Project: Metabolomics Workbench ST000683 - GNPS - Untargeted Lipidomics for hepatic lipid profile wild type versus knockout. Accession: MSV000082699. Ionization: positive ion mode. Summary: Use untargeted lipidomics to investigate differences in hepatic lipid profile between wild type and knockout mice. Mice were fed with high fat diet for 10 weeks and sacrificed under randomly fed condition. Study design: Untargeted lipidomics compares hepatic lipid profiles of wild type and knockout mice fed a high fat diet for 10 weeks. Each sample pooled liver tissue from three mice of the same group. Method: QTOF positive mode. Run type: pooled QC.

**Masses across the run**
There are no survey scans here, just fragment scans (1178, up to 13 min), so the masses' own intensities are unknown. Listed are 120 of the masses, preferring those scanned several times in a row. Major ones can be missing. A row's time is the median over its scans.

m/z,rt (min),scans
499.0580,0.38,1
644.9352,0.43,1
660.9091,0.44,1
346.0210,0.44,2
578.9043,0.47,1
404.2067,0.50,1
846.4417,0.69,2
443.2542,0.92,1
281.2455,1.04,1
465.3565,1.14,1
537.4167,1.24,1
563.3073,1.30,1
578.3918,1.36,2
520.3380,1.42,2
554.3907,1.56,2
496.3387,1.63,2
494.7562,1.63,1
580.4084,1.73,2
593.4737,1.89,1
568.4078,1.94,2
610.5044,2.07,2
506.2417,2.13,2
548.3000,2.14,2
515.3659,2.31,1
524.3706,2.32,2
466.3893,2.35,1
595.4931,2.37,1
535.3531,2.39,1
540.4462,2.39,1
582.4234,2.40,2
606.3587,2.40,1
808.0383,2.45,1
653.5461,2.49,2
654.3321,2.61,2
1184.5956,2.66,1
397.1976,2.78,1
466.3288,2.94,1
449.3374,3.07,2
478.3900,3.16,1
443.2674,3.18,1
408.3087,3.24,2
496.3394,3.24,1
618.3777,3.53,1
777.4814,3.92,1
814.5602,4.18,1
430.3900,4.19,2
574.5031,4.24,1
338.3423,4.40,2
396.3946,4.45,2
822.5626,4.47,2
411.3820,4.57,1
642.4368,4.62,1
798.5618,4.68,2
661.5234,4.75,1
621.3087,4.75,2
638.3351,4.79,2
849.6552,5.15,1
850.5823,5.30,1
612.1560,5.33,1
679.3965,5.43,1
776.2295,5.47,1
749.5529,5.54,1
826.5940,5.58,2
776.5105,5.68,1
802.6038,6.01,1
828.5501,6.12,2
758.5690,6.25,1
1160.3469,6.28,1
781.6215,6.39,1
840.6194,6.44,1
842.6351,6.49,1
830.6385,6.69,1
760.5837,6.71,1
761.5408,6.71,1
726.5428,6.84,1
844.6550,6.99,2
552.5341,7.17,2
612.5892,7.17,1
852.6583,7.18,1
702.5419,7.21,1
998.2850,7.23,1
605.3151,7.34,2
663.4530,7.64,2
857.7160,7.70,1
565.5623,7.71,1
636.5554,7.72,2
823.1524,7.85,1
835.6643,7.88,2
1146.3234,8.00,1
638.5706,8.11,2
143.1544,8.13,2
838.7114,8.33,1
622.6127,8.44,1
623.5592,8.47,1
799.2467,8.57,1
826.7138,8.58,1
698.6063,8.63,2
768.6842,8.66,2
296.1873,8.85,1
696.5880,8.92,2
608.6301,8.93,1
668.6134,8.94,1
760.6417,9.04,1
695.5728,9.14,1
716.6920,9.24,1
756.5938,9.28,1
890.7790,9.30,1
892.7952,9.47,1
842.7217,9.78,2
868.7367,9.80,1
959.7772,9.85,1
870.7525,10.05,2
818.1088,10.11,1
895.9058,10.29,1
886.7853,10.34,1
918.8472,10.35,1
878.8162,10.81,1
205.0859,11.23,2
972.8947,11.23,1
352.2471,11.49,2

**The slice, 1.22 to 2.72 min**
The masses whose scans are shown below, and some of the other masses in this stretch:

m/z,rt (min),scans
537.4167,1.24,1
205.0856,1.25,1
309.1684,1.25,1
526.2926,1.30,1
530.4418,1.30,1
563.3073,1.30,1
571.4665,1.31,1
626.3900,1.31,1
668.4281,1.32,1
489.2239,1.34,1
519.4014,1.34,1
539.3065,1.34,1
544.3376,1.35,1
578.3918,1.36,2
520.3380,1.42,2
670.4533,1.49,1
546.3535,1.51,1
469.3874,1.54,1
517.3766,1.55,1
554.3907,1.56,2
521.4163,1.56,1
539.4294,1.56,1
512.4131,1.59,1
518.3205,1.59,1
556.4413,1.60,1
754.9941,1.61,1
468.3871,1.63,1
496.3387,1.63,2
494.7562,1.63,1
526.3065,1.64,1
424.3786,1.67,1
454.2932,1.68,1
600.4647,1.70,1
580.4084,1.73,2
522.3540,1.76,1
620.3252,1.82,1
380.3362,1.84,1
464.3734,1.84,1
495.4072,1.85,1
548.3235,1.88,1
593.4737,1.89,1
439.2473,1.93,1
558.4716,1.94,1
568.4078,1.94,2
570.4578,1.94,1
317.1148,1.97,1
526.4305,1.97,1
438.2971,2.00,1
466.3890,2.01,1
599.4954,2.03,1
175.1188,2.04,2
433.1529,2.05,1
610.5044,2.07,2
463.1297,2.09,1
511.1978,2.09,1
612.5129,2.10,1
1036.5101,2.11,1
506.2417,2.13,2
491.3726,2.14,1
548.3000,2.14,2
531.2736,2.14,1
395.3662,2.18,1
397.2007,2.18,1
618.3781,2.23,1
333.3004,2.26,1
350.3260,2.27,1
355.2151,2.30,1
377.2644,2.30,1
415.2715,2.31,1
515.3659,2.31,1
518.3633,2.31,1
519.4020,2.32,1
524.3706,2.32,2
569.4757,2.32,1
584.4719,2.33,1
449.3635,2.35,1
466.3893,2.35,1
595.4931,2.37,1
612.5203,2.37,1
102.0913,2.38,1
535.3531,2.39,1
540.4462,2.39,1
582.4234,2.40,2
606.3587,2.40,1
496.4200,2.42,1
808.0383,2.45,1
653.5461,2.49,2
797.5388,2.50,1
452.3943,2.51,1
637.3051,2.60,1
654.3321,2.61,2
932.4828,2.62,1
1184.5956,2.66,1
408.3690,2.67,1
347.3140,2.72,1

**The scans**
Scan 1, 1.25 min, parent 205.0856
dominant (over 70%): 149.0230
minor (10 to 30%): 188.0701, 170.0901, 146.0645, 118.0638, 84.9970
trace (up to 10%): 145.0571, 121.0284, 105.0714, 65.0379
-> The ion is C12H13O3+. Class: Benzene and substituted derivatives.
Peak assignments: 65.0379 C5H5+ | 121.0284 C7H5O2+ | 149.0230 C8H5O3+
Structure candidates for C12H14O4 [M+H-H2O]+, most likely first: Monobutyl phthalate, CCCCOC(=O)c1ccccc1C(=O)O: 28% | other: 72%

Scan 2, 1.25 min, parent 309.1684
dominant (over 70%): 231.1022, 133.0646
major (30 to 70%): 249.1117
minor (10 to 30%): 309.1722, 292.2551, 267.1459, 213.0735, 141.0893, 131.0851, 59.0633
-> Tentative composition C17H25O5+. This spectrum alone may not be enough to confirm it.
Peak assignments: 131.0851 C10H11+ | 133.0646 C9H9O+ | 231.1022 C14H15O3+ | 249.1117 C14H17O4+ | 309.1722 C17H25O5+ (precursor)
Structure candidates for C17H24O5 [M+H]+, most likely first: 15-decalonectrin, CC(=O)OC1CC2(C)C3(CO)CCC(C)=CC3OC1C21CO1: 12% | other: 88%

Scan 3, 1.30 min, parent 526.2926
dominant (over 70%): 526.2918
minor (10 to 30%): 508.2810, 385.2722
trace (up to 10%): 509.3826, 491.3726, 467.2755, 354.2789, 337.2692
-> LPE 22:6, C27H44NO7P, [M+H]+; lysophosphatidylethanolamine by its class-specific fragments. The chain is known only by its carbons and double bonds.
Peak assignments: 508.2810 C27H43NO6P+ | 526.2918 C27H45NO7P+ (precursor)

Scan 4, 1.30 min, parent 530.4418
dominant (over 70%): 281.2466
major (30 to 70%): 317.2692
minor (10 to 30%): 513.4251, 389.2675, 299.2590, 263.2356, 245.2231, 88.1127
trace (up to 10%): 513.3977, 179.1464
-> Tentative formulas, best first: C30H60NO6+, score 0.69. Assuming C30H60NO6+: assigned ions: 317.2692 C18H37O4+, 299.2590 C18H35O3+, 281.2466 C18H33O2+, 263.2356 C18H31O+.

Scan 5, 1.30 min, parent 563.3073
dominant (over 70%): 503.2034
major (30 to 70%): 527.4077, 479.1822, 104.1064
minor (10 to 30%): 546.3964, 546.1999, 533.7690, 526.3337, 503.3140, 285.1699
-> Low-mass fragments fit 104.1064 C5H14NO+. Commonly read as 104.1064 (choline), though other structures fit.

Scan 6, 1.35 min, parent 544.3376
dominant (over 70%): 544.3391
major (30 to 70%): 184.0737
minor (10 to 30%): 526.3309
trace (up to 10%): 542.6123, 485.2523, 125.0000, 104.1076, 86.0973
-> Lipid: LPC 20:4 (C28H50NO7P, [M+H]+).
Peak assignments: 86.0973 C5H12N+ | 104.1076 C5H14NO+ | 125.0000 C2H6O4P+ | 184.0737 C5H15NO4P+ | 526.3309 C28H49NO6P+ | 544.3391 C28H51NO7P+ (precursor)

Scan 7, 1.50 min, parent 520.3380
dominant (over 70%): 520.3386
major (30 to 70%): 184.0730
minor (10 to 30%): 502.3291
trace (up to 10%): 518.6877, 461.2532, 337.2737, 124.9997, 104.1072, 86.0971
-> lysophosphatidylcholine; LPC 18:2; C26H50NO7P; [M+H]+.
Peak assignments: 86.0971 C5H12N+ | 104.1072 C5H14NO+ | 124.9997 C2H6O4P+ | 184.0730 C5H15NO4P+ | 337.2737 C21H37O3+ | 502.3291 C26H49NO6P+ | 520.3386 C26H51NO7P+ (precursor)

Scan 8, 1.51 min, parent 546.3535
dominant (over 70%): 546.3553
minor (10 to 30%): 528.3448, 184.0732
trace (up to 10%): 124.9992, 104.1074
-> Fragments are those of a lysophosphatidylcholine. Mass fits LPC 20:3, C28H52NO7P, as [M+H]+.
Peak assignments: 104.1074 C5H14NO+ | 124.9992 C2H6O4P+ | 184.0732 C5H15NO4P+ | 528.3448 C28H51NO6P+ | 546.3553 C28H53NO7P+ (precursor)

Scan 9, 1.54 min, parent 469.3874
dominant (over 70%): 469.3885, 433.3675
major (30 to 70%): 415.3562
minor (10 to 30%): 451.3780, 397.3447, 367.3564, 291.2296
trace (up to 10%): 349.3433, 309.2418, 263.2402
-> C28H53O5+; most likely C28H52O5 as [M+H]+. No structure assigned.
Peak assignments: 309.2418 C19H33O3+ | 367.3564 C24H47O2+ | 397.3447 C28H45O+ | 415.3562 C28H47O2+ | 433.3675 C28H49O3+ | 451.3780 C28H51O4+ | 469.3885 C28H53O5+ (precursor)

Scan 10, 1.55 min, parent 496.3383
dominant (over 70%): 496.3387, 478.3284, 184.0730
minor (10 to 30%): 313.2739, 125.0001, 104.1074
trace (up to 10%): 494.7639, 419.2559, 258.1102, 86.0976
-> Lipid: LPC 16:0 (C24H50NO7P, [M+H]+).
Peak assignments: 104.1074 C5H14NO+ | 125.0001 C2H6O4P+ | 184.0730 C5H15NO4P+ | 258.1102 C8H21NO6P+ | 313.2739 C19H37O3+ | 419.2559 C21H40O6P+ | 478.3284 C24H49NO6P+ | 496.3387 C24H51NO7P+ (precursor)

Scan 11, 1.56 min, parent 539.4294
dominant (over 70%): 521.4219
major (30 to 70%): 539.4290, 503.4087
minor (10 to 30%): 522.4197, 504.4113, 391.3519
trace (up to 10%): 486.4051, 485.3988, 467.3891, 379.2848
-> C32H59O6+; most likely C32H58O6 as [M+H]+. No structure assigned.
Peak assignments: 379.2848 C23H39O4+ | 467.3891 C32H51O2+ | 485.3988 C32H53O3+ | 503.4087 C32H55O4+ | 521.4219 C32H57O5+ | 539.4290 C32H59O6+ (precursor)
Structure candidates for C32H58O6 [M+H]+, most likely first: 13,20-dioxodotriacontanedioic acid, O=C(O)CCCCCCCCCCCC(=O)CCCCCCC(=O)CCCCCCCCCCCC(=O)O: 11% | other: 89%

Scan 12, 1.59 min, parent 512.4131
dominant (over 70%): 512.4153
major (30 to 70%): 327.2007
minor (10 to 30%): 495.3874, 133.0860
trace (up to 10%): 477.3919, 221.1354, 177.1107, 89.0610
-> C26H58NO8+; most likely C26H54O8 as [M+NH4]+. No structure assigned. Class: Organooxygen compounds.
Peak assignments: 133.0860 C6H13O3+ | 327.2007 C14H31O8+ | 495.3874 C26H55O8+ | 512.4153 C26H58NO8+ (precursor)
Structure candidates for C26H54O8 [M+NH4]+, most likely first: Dodecylheptaglycol, CCCCCCCCCCCCOCCOCCOCCOCCOCCOCCOCCO: 18% | CCCCCCCCCCC(C)OCCOCCOCCOCCOCCOCCOCCO (in silico): 7% | CCCCCCCC(CCCC)OCCOCCOCCOCCOCCOCCOCCO: 6% | other: 69%

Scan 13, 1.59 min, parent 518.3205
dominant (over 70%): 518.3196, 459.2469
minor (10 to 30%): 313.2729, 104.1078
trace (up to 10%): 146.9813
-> Elutes with scan 10, and together they fit one molecule, C24H50NO7P, as [M+H]+ there and [M+Na]+ here. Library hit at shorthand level: LPC 16:0 | C24H50NO7P | [M+Na]+. (lysophosphatidylcholine).
Peak assignments: 104.1078 C5H14NO+ | 146.9813 C2H5NaO4P+ | 313.2729 C19H37O3+ | 459.2469 C21H41NaO7P+ | 518.3196 C24H50NNaO7P+ (precursor)

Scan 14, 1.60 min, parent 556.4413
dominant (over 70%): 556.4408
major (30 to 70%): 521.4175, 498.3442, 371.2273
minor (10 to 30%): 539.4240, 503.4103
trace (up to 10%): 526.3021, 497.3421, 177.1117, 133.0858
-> [M+NH4]+ of C28H58O9; a weak lead is Octaethylene glycol monododecyl ether, CCCCCCCCCCCCOCCOCCOCCOCCOCCOCCOCCOCCO or something close to it.

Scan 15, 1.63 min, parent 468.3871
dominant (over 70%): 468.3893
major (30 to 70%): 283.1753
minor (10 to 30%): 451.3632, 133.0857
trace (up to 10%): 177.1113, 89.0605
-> C24H54NO7+; most likely C24H50O7 as [M+NH4]+. No structure assigned. Class: Organooxygen compounds.
Peak assignments: 283.1753 C12H27O7+ | 451.3632 C24H51O7+ | 468.3893 C24H54NO7+ (precursor)
Structure candidates for C24H50O7 [M+NH4]+, most likely first: Hexaethylene glycol monododecyl ether, CCCCCCCCCCCCOCCOCCOCCOCCOCCOCCO: 45% | CCCCCCCCCCC(C)OCCOCCOCCOCCOCCOCCO (in silico): 4% | CCCCCCCC(CCCC)OCCOCCOCCOCCOCCOCCO: 3% | other: 48%

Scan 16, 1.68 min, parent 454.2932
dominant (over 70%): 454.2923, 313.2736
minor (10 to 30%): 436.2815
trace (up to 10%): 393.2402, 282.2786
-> [M+H]+ of LPE 16:0, C21H44NO7P (rule-based lipid annotation).
Peak assignments: 282.2786 C18H36NO+ | 313.2736 C19H37O3+ | 393.2402 C19H38O6P+ | 436.2815 C21H43NO6P+ | 454.2923 C21H45NO7P+ (precursor)

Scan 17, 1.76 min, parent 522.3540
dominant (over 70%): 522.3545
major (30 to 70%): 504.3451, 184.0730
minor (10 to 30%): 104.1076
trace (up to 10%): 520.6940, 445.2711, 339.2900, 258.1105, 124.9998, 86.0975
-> lysophosphatidylcholine; LPC 18:1; C26H52NO7P; [M+H]+.
Peak assignments: 104.1076 C5H14NO+ | 124.9998 C2H6O4P+ | 184.0730 C5H15NO4P+ | 258.1105 C8H21NO6P+ | 339.2900 C21H39O3+ | 445.2711 C23H42O6P+ | 504.3451 C26H51NO6P+ | 522.3545 C26H53NO7P+ (precursor)

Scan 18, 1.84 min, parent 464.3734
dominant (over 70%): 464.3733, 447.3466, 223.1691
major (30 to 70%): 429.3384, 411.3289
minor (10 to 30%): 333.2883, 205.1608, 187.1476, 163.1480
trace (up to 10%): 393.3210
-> C28H50NO4+; most likely C28H46O4 as [M+NH4]+. No structure assigned.
Peak assignments: 163.1480 C12H19+ | 187.1476 C14H19+ | 223.1691 C14H23O2+ | 429.3384 C28H45O3+ | 447.3466 C28H47O4+ | 464.3733 C28H50NO4+ (precursor)

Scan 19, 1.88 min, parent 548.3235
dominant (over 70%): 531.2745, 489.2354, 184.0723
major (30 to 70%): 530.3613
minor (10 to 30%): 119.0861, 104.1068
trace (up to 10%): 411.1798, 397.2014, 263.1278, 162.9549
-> Low-mass fragments fit 119.0861 C9H11+, 104.1068 C5H14NO+. Commonly read as 104.1068 (choline), though other structures fit.

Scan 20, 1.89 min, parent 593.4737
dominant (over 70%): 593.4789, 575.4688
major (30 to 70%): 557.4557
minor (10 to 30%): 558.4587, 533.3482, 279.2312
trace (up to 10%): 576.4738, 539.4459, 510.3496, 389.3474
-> The ion is C36H65O6+.
Peak assignments: 279.2312 C18H31O2+ | 539.4459 C36H59O3+ | 557.4557 C36H61O4+ | 575.4688 C36H63O5+ | 593.4789 C36H65O6+ (precursor)

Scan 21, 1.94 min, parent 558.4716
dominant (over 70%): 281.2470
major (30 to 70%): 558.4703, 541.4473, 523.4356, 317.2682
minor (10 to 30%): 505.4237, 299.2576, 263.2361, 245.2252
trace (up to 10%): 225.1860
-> Tentative composition C32H64NO6+.
Peak assignments: 225.1860 C14H25O2+ | 245.2252 C18H29+ | 263.2361 C18H31O+ | 281.2470 C18H33O2+ | 299.2576 C18H35O3+ | 317.2682 C18H37O4+ | 505.4237 C32H57O4+ | 523.4356 C32H59O5+ | 541.4473 C32H61O6+ | 558.4703 C32H64NO6+ (precursor)

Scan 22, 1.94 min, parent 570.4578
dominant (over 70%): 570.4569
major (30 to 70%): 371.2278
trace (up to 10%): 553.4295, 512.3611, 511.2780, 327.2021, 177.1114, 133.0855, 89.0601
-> C29H64NO9+; most likely C29H60O9 as [M+NH4]+. No structure assigned. Class: Organooxygen compounds.
Peak assignments: 89.0601 C4H9O2+ | 133.0855 C6H13O3+ | 177.1114 C8H17O4+ | 327.2021 C14H31O8+ | 371.2278 C16H35O9+ | 553.4295 C29H61O9+ | 570.4569 C29H64NO9+ (precursor)
Structure candidates for C29H60O9 [M+NH4]+, most likely first: CCCCCCCCCCCC(C)OCCOCCOCCOCCOCCOCCOCCOCCO: 23% | CCCCCCCCCCCCCOCCOCCOCCOCCOCCOCCOCCOCCO: 6% | CCCCCCC(CCCCCC)OCCOCCOCCOCCOCCOCCOCCOCCO (in silico): 3% | other: 68%

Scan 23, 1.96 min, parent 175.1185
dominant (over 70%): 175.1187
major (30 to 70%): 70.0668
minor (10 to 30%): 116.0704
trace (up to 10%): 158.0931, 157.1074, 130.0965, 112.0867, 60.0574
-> Putatively Arginine (C6H14N4O2, [M+H]+): N=C(N)NCCCC(N)C(=O)O. Belongs to Organic acids and derivatives / Carboxylic acids and derivatives.
Peak assignments: 112.0867 C5H10N3+ | 116.0704 C5H10NO2+ (*CCCC(N)C(=O)O) | 157.1074 C6H13N4O+ | 158.0931 C6H12N3O2+ | 175.1187 C6H15N4O2+ (precursor)

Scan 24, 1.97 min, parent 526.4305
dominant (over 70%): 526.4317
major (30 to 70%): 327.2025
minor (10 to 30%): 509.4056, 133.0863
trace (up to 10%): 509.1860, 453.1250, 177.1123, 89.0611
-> C27H60NO8+; most likely C27H56O8 as [M+NH4]+. No structure assigned.
Peak assignments: 327.2025 C14H31O8+ | 509.4056 C27H57O8+ | 526.4317 C27H60NO8+ (precursor)

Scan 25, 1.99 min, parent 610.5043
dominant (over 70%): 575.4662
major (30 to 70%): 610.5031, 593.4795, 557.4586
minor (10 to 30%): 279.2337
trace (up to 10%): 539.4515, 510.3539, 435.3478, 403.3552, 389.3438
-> C36H68NO6+; most likely C36H64O6 as [M+NH4]+. No structure assigned.
Peak assignments: 389.3438 C26H45O2+ | 403.3552 C27H47O2+ | 435.3478 C27H47O4+ | 557.4586 C36H61O4+ | 575.4662 C36H63O5+ | 593.4795 C36H65O6+ | 610.5031 C36H68NO6+ (precursor)

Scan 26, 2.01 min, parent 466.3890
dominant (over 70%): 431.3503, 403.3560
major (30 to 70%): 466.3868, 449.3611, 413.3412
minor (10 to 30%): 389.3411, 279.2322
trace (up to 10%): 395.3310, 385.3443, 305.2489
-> The ion is C28H52NO4+. Class: Fatty Acyls.
Peak assignments: 279.2322 C18H31O2+ | 305.2489 C20H33O2+ | 385.3443 C27H45O+ | 389.3411 C26H45O2+ | 395.3310 C28H43O+ | 403.3560 C27H47O2+ | 413.3412 C28H45O2+ | 431.3503 C28H47O3+ | 449.3611 C28H49O4+ | 466.3868 C28H52NO4+ (precursor)

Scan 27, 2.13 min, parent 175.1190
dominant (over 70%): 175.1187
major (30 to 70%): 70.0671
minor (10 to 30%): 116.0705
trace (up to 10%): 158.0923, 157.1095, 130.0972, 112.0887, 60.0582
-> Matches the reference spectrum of Arginine. Formula C6H14N4O2, ion [M+H]+, structure N=C(N)NCCCC(N)C(=O)O. A positional isomer or stereoisomer could give the same spectrum. Compound class: Organic acids and derivatives > Carboxylic acids and derivatives.
Peak assignments: 116.0705 C5H10NO2+ (*CCCC(N)C(=O)O) | 130.0972 C5H12N3O+ | 158.0923 C6H12N3O2+ | 175.1187 C6H15N4O2+ (precursor)

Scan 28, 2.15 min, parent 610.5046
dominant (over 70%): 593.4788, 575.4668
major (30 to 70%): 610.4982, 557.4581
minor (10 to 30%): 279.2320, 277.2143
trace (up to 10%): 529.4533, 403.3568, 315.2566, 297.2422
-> C36H68NO6+; most likely C36H64O6 as [M+NH4]+. No structure assigned.
Peak assignments: 279.2320 C18H31O2+ | 297.2422 C18H33O3+ | 403.3568 C27H47O2+ | 557.4581 C36H61O4+ | 575.4668 C36H63O5+ | 593.4788 C36H65O6+ | 610.4982 C36H68NO6+ (precursor)

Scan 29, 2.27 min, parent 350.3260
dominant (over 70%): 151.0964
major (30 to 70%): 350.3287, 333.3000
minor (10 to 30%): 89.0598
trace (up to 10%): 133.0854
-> [M+NH4]+ of C19H40O4; a weak lead is 2-[2-(2-tridecoxyethoxy)ethoxy]ethanol, CCCCCCCCCCCCCOCCOCCOCCO or something close to it. Class: Organooxygen compounds.
Peak assignments: 151.0964 C6H15O4+ | 333.3000 C19H41O4+ | 350.3287 C19H44NO4+ (precursor)

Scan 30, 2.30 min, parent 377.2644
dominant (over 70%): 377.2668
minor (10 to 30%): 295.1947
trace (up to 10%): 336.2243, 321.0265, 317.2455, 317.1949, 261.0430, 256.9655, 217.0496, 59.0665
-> Comes out with scan 29, and together they fit one molecule, C19H40O4, as [M+NH4]+ there and [M+2Na-H]+ here. From this scan alone: Tentative composition C21H38NaO4+. This ion alone may not settle the call.

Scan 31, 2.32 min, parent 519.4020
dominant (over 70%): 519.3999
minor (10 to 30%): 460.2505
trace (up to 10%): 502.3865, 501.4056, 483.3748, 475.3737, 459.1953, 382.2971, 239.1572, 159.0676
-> Not annotated.

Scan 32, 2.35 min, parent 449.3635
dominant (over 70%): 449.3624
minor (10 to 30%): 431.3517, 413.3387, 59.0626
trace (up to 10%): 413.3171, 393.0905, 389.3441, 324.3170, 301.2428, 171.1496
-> Tentative composition C28H49O4+. This ion alone may not settle the call.

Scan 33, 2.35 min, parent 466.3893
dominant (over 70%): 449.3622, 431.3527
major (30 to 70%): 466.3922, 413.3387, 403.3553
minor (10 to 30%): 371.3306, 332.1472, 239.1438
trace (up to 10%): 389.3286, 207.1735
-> Tentative composition C28H52NO4+.
Peak assignments: 207.1735 C14H23O+ | 239.1438 C17H19O+ | 371.3306 C26H43O+ | 403.3553 C27H47O2+ | 431.3527 C28H47O3+ | 449.3622 C28H49O4+ | 466.3922 C28H52NO4+ (precursor)
Structure candidates for C28H48O4 [M+NH4]+, most likely first: CC(C)CCCC(C)C1CCC2C(CC(=O)O)C(C3(C)CCC(O)CC3=O)CCC2(C)C1: 20% | CC=CCC1C(CC)C=CC(CCCCCCCC(=O)O)C1CCCCCCCC(=O)O: 3% | other: 77%

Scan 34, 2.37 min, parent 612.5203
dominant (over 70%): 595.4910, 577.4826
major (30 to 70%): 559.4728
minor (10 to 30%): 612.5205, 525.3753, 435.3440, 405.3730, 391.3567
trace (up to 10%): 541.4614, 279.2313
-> C36H70NO6+; most likely C36H66O6 as [M+NH4]+. No structure assigned.
Peak assignments: 279.2313 C18H31O2+ | 391.3567 C26H47O2+ | 405.3730 C27H49O2+ | 541.4614 C36H61O3+ | 559.4728 C36H63O4+ | 577.4826 C36H65O5+ | 595.4910 C36H67O6+ | 612.5205 C36H70NO6+ (precursor)

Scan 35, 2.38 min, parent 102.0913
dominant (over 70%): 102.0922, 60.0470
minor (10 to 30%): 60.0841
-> Tentative composition C5H12NO+.

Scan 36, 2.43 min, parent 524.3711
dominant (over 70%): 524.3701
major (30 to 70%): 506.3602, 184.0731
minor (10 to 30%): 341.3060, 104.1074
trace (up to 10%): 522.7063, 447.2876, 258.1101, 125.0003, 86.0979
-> Lipid: LPC 18:0 (C26H54NO7P, [M+H]+).
Peak assignments: 104.1074 C5H14NO+ | 125.0003 C2H6O4P+ | 184.0731 C5H15NO4P+ | 258.1101 C8H21NO6P+ | 341.3060 C21H41O3+ | 447.2876 C23H44O6P+ | 506.3602 C26H53NO6P+ | 524.3701 C26H55NO7P+ (precursor)

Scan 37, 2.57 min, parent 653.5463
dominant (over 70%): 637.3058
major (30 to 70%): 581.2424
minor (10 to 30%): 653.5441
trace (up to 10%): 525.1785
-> Tentative composition C38H73N2O6+. This ion alone may not settle the call. Some main peaks are unassigned, so the spectrum may be mixed.

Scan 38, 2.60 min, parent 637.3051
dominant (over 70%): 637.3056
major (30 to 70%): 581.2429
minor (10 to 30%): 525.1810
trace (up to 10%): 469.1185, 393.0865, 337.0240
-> Tentative composition C33H51O8P2+. This ion alone may not settle the call.
Peak assignments: 337.0240 C11H15O8P2+ | 393.0865 C15H23O8P2+ | 469.1185 C21H27O8P2+ | 525.1810 C25H35O8P2+ | 581.2429 C29H43O8P2+ | 637.3056 C33H51O8P2+ (precursor)

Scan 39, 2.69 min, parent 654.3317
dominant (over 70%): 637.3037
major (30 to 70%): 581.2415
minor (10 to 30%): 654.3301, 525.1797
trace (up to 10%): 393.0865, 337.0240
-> Tentatively CC(C)(C)c1ccc(OP2(=O)OCC3(CO2)COP(=O)(Oc2ccc(C(C)(C)C)cc2C(C)(C)C)OC3)c(C(C)(C)C)c1 (C33H50O8P2, [M+NH4]+).
Peak assignments: 393.0865 C15H23O8P2+ | 525.1797 C25H35O8P2+ | 581.2415 C29H43O8P2+ | 637.3037 C33H51O8P2+ | 654.3301 C33H54NO8P2+ (precursor)
Structure candidates for C33H50O8P2 [M+NH4]+, most likely first: CC(C)(C)c1ccc(OP2(=O)OCC3(CO2)COP(=O)(Oc2ccc(C(C)(C)C)cc2C(C)(C)C)OC3)c(C(C)(C)C)c1: 63% | other: 37%

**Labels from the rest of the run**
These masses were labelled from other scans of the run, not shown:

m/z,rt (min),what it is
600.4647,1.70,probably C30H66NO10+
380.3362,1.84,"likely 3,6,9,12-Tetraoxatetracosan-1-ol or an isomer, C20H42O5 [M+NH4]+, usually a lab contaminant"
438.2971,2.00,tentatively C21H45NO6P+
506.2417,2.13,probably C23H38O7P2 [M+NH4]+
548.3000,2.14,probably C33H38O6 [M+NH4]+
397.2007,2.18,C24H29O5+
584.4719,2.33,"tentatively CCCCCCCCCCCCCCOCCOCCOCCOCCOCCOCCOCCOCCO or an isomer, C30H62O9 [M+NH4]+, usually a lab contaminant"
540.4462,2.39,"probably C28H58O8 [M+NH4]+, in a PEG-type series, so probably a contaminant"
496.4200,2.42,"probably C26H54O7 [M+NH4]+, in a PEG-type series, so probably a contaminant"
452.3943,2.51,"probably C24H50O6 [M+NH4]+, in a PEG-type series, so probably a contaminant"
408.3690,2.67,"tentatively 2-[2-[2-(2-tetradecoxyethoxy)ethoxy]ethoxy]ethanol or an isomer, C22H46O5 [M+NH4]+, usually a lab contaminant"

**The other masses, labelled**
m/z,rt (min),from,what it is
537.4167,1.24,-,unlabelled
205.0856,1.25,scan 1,C12H13O3+
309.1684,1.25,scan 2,tentatively C17H25O5+
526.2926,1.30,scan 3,"LPE 22:6, C27H44NO7P [M+H]+"
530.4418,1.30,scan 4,unlabelled
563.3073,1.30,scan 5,unlabelled
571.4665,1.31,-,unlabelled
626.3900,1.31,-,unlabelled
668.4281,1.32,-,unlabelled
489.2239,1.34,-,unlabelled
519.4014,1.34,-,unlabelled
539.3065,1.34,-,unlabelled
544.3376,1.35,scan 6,"LPC 20:4, C28H50NO7P [M+H]+"
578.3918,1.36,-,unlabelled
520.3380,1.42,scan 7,"LPC 18:2, C26H50NO7P [M+H]+"
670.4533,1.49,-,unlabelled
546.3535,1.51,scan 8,"LPC 20:3, C28H52NO7P [M+H]+"
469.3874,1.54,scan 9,probably C28H52O5 [M+H]+
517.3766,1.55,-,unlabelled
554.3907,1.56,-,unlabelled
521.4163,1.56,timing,probably [M+H-H2O]+ of the molecule that gives 539.4294 (C32H58O6)
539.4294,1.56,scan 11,probably C32H58O6 [M+H]+
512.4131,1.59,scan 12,probably C26H54O8 [M+NH4]+
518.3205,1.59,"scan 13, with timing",probably [M+Na]+ of the molecule that gives 496.3387 (LPC 16:0)
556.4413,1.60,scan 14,"tentatively Octaethylene glycol monododecyl ether or an isomer, C28H58O9 [M+NH4]+, usually a lab contaminant"
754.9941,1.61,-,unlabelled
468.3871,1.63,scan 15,probably C24H50O7 [M+NH4]+
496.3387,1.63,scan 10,"LPC 16:0, C24H50NO7P [M+H]+"
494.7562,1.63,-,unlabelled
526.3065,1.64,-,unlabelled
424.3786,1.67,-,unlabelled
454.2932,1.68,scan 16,"LPE 16:0, C21H44NO7P [M+H]+"
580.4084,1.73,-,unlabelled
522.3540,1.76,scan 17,"LPC 18:1, C26H52NO7P [M+H]+"
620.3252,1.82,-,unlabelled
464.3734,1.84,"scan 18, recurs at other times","probably C28H46O4 [M+NH4]+ (perhaps background, or a peak's tail)"
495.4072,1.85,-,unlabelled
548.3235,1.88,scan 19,unlabelled
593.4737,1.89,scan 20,C36H65O6+
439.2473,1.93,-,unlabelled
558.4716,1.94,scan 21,tentatively C32H64NO6+
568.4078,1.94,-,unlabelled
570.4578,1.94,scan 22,"probably C29H60O9 [M+NH4]+, in a PEG-type series, so probably a contaminant"
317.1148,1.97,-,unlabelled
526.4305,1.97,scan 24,"probably C27H56O8 [M+NH4]+, in a PEG-type series, so probably a contaminant"
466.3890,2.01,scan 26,C28H52NO4+
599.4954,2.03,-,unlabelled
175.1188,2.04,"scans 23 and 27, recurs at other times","putatively Arginine, C6H14N4O2 [M+H]+ (perhaps background, or a peak's tail)"
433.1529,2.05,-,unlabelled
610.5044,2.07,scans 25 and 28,probably C36H64O6 [M+NH4]+
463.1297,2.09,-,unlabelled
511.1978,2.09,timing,probably [M+Na]+ of the molecule that gives 506.2417 (C23H38O7P2)
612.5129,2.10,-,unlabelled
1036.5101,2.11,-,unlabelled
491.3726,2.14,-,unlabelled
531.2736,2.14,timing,probably [M+H]+ of the molecule that gives 548.3000 (C33H38O6)
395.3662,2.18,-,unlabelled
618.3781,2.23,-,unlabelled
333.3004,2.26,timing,"probably [M+H]+ of the molecule that gives 350.3260 (tentatively 2-[2-(2-tridecoxyethoxy)ethoxy]ethanol or an isomer), usually a lab contaminant"
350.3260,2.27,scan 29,"tentatively 2-[2-(2-tridecoxyethoxy)ethoxy]ethanol or an isomer, C19H40O4 [M+NH4]+, usually a lab contaminant"
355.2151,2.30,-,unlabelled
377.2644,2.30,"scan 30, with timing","tentatively C21H38NaO4+, though it may just be [M+2Na-H]+ of the molecule that gives 350.3260 (tentatively 2-[2-(2-tridecoxyethoxy)ethoxy]ethanol or an isomer), usually a lab contaminant"
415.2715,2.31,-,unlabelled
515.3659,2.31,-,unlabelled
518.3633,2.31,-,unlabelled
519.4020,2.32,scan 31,unlabelled
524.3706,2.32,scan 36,"LPC 18:0, C26H54NO7P [M+H]+"
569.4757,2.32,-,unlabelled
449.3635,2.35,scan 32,tentatively C28H49O4+
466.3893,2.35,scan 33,tentatively C28H52NO4+
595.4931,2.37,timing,probably [M+H]+ of the molecule that gives 612.5203 (C36H66O6)
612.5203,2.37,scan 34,probably C36H66O6 [M+NH4]+
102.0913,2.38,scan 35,tentatively C5H12NO+
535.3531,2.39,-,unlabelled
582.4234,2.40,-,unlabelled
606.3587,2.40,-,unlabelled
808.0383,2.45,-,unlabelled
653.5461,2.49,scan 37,tentatively C38H73N2O6+ (the spectrum may be mixed)
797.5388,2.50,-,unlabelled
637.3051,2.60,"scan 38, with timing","probably [M+H]+ of the molecule that gives 654.3321 (C33H50O8P2), usually a lab contaminant"
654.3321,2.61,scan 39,"tentatively CC(C)(C)c1ccc(OP2(=O)OCC3(CO2)COP(=O)(Oc2ccc(C(C)(C)C)cc2C(C)(C)C)OC3)c(C(C)(C)C)c1, C33H50O8P2 [M+NH4]+, usually a lab contaminant"
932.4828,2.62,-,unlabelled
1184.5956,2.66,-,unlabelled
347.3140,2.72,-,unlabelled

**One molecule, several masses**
- At 1.56 min, 2 masses probably come from one molecule, C32H58O6: 539.4294 [M+H]+ and 521.4163 [M+H-H2O]+.
- At 1.63 min, 2 masses probably come from one molecule, LPC 16:0 (C24H50NO7P): 496.3387 [M+H]+ and 518.3205 [M+Na]+.
- At 2.13 min, 2 masses probably come from one molecule, C23H38O7P2: 506.2417 [M+NH4]+ and 511.1978 [M+Na]+.
- At 2.14 min, 2 masses probably come from one molecule, C33H38O6: 548.3000 [M+NH4]+ and 531.2736 [M+H]+.
- At 2.27 min, 2 masses probably come from one molecule, tentatively 2-[2-(2-tridecoxyethoxy)ethoxy]ethanol or an isomer (C19H40O4), usually a lab contaminant: 350.3260 [M+NH4]+ and 333.3004 [M+H]+.
- At 2.37 min, 2 masses probably come from one molecule, C36H66O6: 612.5203 [M+NH4]+ and 595.4931 [M+H]+.
- At 2.61 min, 2 masses probably come from one molecule, tentatively CC(C)(C)c1ccc(OP2(=O)OCC3(CO2)COP(=O)(Oc2ccc(C(C)(C)C)cc2C(C)(C)C)OC3)c(C(C)(C)C)c1 (C33H50O8P2), usually a lab contaminant: 654.3321 [M+NH4]+ and 637.3051 [M+H]+.